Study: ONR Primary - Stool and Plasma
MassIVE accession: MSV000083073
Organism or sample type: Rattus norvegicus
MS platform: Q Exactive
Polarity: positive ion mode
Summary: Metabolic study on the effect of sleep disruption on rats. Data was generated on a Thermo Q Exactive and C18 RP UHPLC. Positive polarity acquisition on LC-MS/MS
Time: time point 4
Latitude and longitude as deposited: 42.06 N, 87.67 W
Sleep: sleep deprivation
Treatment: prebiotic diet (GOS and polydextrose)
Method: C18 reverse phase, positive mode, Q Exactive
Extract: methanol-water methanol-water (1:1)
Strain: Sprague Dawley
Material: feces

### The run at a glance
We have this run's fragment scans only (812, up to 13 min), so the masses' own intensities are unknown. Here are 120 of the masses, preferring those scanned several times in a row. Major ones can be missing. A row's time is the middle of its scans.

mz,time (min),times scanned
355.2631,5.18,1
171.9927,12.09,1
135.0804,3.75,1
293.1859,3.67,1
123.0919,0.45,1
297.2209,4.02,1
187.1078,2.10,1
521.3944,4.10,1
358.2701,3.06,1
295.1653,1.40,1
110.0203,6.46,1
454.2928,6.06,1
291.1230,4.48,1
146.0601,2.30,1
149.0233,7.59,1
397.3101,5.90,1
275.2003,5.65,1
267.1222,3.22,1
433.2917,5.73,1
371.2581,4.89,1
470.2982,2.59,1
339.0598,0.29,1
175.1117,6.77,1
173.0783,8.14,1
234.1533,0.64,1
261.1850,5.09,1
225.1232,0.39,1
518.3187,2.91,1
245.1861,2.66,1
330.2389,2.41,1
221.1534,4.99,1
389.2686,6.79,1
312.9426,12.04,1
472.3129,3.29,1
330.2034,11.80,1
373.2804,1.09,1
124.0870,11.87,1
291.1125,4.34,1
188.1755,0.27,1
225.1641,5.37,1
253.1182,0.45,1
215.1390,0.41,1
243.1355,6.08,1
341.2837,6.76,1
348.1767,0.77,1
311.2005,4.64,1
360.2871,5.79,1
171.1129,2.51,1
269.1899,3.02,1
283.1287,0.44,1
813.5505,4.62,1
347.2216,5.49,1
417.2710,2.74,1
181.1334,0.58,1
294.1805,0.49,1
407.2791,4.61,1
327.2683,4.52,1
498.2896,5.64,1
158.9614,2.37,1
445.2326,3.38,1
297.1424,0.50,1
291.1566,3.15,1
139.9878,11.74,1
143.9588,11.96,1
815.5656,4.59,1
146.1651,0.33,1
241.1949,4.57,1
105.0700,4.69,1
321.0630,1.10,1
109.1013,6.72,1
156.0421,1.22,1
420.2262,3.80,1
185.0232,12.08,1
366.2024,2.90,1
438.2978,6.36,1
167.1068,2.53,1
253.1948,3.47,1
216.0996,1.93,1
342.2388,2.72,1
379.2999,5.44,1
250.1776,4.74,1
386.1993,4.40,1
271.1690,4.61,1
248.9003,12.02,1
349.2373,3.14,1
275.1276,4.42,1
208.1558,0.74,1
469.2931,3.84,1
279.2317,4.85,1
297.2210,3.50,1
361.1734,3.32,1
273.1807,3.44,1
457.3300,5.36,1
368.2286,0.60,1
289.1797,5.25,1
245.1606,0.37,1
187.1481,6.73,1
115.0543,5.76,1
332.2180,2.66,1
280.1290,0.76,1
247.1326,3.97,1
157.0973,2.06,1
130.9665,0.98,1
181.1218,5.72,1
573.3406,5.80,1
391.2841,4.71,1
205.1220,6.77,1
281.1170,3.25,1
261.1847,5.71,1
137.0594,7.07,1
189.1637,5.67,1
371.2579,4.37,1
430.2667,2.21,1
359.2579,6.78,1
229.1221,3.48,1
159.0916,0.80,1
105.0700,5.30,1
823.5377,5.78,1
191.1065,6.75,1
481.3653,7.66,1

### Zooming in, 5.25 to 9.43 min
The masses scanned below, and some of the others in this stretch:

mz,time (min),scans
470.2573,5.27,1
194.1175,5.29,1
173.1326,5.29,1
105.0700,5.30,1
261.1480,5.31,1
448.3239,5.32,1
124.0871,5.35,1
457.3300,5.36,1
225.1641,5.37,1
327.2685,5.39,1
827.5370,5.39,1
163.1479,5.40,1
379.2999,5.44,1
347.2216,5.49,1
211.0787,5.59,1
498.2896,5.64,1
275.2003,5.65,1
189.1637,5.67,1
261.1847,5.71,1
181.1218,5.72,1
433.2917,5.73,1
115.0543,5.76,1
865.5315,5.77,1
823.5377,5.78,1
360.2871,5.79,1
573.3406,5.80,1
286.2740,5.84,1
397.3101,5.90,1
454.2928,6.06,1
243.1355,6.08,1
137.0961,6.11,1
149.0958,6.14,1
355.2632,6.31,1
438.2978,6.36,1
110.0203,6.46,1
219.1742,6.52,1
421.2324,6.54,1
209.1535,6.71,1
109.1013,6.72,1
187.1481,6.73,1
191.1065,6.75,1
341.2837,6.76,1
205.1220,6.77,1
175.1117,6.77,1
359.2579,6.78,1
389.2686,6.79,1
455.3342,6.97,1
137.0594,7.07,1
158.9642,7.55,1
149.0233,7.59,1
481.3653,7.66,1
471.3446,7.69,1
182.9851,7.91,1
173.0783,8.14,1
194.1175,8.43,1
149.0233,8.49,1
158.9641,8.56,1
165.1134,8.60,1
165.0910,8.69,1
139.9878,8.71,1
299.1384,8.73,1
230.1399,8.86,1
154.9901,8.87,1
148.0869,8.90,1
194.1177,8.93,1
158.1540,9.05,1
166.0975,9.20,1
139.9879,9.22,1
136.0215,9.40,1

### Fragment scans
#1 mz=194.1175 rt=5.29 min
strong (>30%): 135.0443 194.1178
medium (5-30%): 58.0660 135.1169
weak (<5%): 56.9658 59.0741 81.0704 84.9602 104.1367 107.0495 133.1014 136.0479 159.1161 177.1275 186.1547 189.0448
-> The ion is C11H16NO2+. Estimated probability 1.00.
Peak assignments: 194.1178 C11H16NO2+ precursor; 135.1169 C10H15+ (CHNO2 lost); 135.0443 C8H7O2+ (C3H9N lost); 133.1014 C10H13+ (CH3NO2 lost); 107.0495 C7H7O+ (C4H9NO lost); 81.0704 C6H9+; 58.0660 C3H8N+

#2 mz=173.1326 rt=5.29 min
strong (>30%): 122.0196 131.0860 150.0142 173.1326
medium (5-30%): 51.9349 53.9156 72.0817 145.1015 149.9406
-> The ion is C13H17+.

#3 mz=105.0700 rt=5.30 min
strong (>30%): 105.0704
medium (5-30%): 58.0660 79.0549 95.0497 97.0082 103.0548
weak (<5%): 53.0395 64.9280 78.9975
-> The ion is C8H9+.

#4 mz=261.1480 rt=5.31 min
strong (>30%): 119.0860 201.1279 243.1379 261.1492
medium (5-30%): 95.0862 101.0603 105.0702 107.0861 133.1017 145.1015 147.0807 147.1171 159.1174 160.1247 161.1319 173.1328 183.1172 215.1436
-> The ion is C16H21O3+. Estimated probability 0.99.
Peak assignments: 261.1492 C16H21O3+ precursor; 243.1379 C16H19O2+ (H2O lost); 215.1436 C15H19O+ (CH2O2 lost); 201.1279 C14H17O+ (C2H4O2 lost); 183.1172 C14H15+ (C2H6O3 lost); 173.1328 C13H17+ (C3H4O3 lost); 161.1319 C12H17+; 160.1247 C12H16+•; 159.1174 C12H15+; 147.1171 C11H15+; 147.0807 C10H11O+; 145.1015 C11H13+; 133.1017 C10H13+; 119.0860 C9H11+; 107.0861 C8H11+; 105.0702 C8H9+; 101.0603 C5H9O2+; 95.0862 C7H11+

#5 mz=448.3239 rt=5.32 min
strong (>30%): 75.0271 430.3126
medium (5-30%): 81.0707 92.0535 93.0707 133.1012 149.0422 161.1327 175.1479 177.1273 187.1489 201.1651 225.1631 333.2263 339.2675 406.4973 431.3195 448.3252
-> Ion formula probably C27H46NO2S+. Estimated probability 0.84.
Peak assignments: 448.3252 C27H46NO2S+ precursor; 333.2263 C21H33OS+; 201.1651 C15H21+; 187.1489 C14H19+; 177.1273 C12H17O+; 175.1479 C13H19+; 161.1327 C12H17+; 149.0422 C9H9S+; 133.1012 C10H13+; 93.0707 C7H9+; 92.0535 C3H10NS+; 81.0707 C6H9+; 75.0271 C3H7S+

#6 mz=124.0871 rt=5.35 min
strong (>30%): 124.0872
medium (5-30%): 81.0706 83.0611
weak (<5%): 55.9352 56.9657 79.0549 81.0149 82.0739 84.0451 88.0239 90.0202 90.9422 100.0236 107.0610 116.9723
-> Ion formula probably C6H10N3+.

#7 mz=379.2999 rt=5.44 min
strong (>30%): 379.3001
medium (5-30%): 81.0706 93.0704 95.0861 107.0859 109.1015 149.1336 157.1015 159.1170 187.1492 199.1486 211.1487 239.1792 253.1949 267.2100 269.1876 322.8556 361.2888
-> Ion formula probably C27H39O+. Estimated probability 0.53.
Peak assignments: 379.3001 C27H39O+ precursor; 361.2888 C27H37+ (H2O lost); 253.1949 C19H25+; 239.1792 C18H23+; 211.1487 C16H19+; 199.1486 C15H19+; 187.1492 C14H19+; 159.1170 C12H15+; 157.1015 C12H13+; 149.1336 C11H17+; 109.1015 C8H13+; 107.0859 C8H11+; 95.0861 C7H11+; 93.0704 C7H9+; 81.0706 C6H9+

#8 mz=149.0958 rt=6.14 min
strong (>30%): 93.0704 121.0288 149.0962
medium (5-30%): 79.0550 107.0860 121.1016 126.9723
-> The ion is C10H13O+. Estimated probability 1.00.
Ranked candidates for C10H14O2 [M+H-H2O]+: Perillic acid, C=C(C)C1CC=C(C(=O)O)CC1: 31%; something else: 69%
Peak assignments: 149.0962 C10H13O+ precursor; 121.1016 C9H13+ (CO lost); 107.0860 C8H11+ (C2H2O lost); 93.0704 C7H9+ (C3H4O lost); 79.0550 C6H7+ (C4H6O lost)

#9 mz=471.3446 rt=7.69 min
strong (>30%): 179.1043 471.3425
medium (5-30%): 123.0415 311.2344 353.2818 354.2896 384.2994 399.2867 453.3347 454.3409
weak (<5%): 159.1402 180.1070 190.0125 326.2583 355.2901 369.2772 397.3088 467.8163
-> Precursor loses H2O to 453.3347. Ranked ion formulas (unconfirmed): C28H48NaO4+ 0.20.

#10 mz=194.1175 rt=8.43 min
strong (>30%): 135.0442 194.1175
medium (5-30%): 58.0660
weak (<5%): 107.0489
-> [M]+ of C11H16NO2; best candidate, uncertain: (4-carboxyphenyl)methyl-trimethylazanium, C[N+](C)(C)Cc1ccc(C(=O)O)cc1. Estimated probability 0.58.
Ranked candidates for C11H16NO2 [M]+: (4-carboxyphenyl)methyl-trimethylazanium, C[N+](C)(C)Cc1ccc(C(=O)O)cc1: 58%; (3-carboxyphenyl)methyl-trimethylazanium, C[N+](C)(C)Cc1cccc(C(=O)O)c1: 6%; something else: 36%
Peak assignments: 194.1175 C11H16NO2+ precursor; 135.0442 C8H7O2+ (C3H9N lost); 107.0489 C7H7O+ (C4H9NO lost); 58.0660 C3H8N+

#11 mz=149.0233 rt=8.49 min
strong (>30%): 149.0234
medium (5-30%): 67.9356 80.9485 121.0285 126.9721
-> Ion formula probably C8H5O3+.

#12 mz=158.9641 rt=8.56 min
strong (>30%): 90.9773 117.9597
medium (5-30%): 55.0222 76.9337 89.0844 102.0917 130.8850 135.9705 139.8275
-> Reads as salt cluster ion. Estimated probability 0.80.

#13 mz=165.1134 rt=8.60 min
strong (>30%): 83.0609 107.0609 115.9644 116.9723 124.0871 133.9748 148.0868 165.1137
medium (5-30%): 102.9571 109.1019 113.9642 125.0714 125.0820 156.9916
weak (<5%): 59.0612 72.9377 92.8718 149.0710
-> Ion formula probably C8H13N4+. Estimated probability 0.88.
Peak assignments: 165.1137 C8H13N4+ precursor; 148.0868 C8H10N3+ (NH3 lost); 125.0820 C5H9N4+ (C3H4 lost); 124.0871 C6H10N3+ (C2H3N lost); 107.0609 C6H7N2+ (C2H6N2 lost); 83.0609 C4H7N2+ (C4H6N2 lost); 59.0612 C2H7N2+

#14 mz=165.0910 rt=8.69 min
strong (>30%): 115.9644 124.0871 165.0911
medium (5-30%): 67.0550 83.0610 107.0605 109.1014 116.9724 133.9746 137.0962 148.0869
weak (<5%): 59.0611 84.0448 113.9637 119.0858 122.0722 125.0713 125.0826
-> Ion formula probably C10H13O2+.

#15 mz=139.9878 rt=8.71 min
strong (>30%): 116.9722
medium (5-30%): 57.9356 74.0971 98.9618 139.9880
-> Reads as inorganic or metal-containing ion. Estimated probability 0.80.

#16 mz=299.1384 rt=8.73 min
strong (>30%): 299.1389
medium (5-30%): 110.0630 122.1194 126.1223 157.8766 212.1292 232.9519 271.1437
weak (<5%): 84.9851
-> Ion formula probably C17H19N2O3+. A better scan would help confirm this.

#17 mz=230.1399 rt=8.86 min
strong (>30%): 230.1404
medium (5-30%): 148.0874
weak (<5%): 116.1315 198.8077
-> Likely formula C12H15N5 ([M+H]+, ion C12H16N5+). Estimated probability 0.86.
Peak assignments: 230.1404 C12H16N5+ precursor; 148.0874 C8H10N3+ (C4H6N2 lost)

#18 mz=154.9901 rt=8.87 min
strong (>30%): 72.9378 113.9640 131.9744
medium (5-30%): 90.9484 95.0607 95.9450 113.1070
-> Reads as inorganic or metal-containing ion. Estimated probability 0.80.

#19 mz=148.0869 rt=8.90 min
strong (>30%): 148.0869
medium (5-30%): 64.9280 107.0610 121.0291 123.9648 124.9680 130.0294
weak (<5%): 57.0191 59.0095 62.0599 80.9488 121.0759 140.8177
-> Ion formula probably C8H10N3+.

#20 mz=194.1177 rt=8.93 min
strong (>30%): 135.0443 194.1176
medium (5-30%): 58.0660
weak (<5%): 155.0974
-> Likely formula C11H15NO2 ([M+H]+, ion C11H16NO2+). Estimated probability 0.89.
Ranked candidates for C11H15NO2 [M+H]+: 1,3-Benzodioxolylbutanamine, CCC(N)Cc1ccc2c(c1)OCO2: 13%; 3-[[ethyl(methyl)amino]methyl]benzoic acid, CCN(C)Cc1cccc(C(=O)O)c1: 4%; something else: 83%
Peak assignments: 194.1176 C11H16NO2+ precursor; 135.0443 C8H7O2+ (C3H9N lost); 58.0660 C3H8N+

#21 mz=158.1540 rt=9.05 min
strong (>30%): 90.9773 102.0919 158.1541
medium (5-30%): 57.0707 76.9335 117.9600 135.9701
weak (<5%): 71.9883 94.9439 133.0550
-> Likely formula C9H19NO ([M+H]+, ion C9H20NO+).

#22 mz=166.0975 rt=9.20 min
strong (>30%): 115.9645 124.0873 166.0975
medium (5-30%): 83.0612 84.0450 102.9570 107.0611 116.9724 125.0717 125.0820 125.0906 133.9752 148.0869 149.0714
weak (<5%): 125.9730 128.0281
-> Likely formula C8H11N3O ([M+H]+, ion C8H12N3O+). A better scan would help confirm this. Estimated probability 0.88.
Peak assignments: 166.0975 C8H12N3O+ precursor; 149.0714 C8H9N2O+ (NH3 lost); 148.0869 C8H10N3+ (H2O lost); 125.0717 C6H9N2O+ (C2H3N lost); 124.0873 C6H10N3+ (C2H2O lost); 107.0611 C6H7N2+ (C2H5NO lost); 84.0450 C4H6NO+ (C4H6N2 lost); 83.0612 C4H7N2+ (C4H5NO lost)

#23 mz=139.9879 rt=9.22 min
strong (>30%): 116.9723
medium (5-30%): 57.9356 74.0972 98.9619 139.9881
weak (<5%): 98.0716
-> Probably not a sample metabolite as such: nickel adduct ion, NiC4H6N2+. Estimated probability 0.60.

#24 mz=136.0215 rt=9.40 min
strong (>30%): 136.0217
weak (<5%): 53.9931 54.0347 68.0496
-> Ion formula probably C7H6NS+.

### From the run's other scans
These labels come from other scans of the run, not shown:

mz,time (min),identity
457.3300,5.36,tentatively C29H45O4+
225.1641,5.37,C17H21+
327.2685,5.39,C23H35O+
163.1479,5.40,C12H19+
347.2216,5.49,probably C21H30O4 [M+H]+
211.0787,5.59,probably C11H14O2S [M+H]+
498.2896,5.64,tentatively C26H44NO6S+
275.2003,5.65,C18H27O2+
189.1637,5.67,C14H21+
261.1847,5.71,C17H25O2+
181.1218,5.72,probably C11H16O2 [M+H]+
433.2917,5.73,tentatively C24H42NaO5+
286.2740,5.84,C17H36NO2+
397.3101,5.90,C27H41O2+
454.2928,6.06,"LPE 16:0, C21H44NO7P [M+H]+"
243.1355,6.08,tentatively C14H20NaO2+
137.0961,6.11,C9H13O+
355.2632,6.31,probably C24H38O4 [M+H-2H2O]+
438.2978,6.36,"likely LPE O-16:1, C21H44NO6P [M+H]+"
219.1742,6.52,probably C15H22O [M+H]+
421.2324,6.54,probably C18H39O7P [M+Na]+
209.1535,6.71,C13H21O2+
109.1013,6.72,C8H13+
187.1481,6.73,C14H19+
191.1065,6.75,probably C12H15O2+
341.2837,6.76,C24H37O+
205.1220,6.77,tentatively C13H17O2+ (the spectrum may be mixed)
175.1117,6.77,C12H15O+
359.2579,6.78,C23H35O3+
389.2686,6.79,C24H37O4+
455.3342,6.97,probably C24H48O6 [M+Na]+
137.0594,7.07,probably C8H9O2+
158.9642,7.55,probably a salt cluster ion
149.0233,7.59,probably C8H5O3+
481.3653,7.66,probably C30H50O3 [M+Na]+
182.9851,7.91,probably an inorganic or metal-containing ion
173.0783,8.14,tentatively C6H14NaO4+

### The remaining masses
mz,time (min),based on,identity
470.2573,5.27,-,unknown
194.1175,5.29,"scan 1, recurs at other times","C11H16NO2+ (perhaps background, or a peak's tail)"
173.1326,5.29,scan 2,probably C13H17+
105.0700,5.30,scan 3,probably C8H9+
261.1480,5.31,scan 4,C16H21O3+
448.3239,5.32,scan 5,tentatively C27H46NO2S+
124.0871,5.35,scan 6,tentatively C6H10N3+
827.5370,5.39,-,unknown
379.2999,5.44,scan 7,tentatively C27H39O+
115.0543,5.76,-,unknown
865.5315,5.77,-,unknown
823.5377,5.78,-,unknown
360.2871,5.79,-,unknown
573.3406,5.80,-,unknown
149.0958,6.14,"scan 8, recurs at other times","C10H13O+ (perhaps background, or a peak's tail)"
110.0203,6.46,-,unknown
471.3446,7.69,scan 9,unknown
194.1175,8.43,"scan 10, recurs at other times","tentatively (4-carboxyphenyl)methyl-trimethylazanium, C11H16NO2 [M]+, usually a lab contaminant (perhaps background, or a peak's tail)"
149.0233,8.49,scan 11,tentatively C8H5O3+
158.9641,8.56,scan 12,probably a salt cluster ion
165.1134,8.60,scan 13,tentatively C8H13N4+
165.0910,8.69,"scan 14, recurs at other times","tentatively C10H13O2+ (perhaps background, or a peak's tail)"
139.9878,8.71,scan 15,probably an inorganic or metal-containing ion
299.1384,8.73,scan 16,tentatively C17H19N2O3+
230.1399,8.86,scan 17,probably C12H15N5 [M+H]+
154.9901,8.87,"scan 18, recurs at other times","probably an inorganic or metal-containing ion (perhaps background, or a peak's tail)"
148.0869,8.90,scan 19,tentatively C8H10N3+
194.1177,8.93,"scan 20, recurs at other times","probably C11H15NO2 [M+H]+ (perhaps background, or a peak's tail)"
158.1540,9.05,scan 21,probably C9H19NO [M+H]+
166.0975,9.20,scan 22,probably C8H11N3O [M+H]+
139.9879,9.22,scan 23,probably a nickel adduct ion
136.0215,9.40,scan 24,tentatively C7H6NS+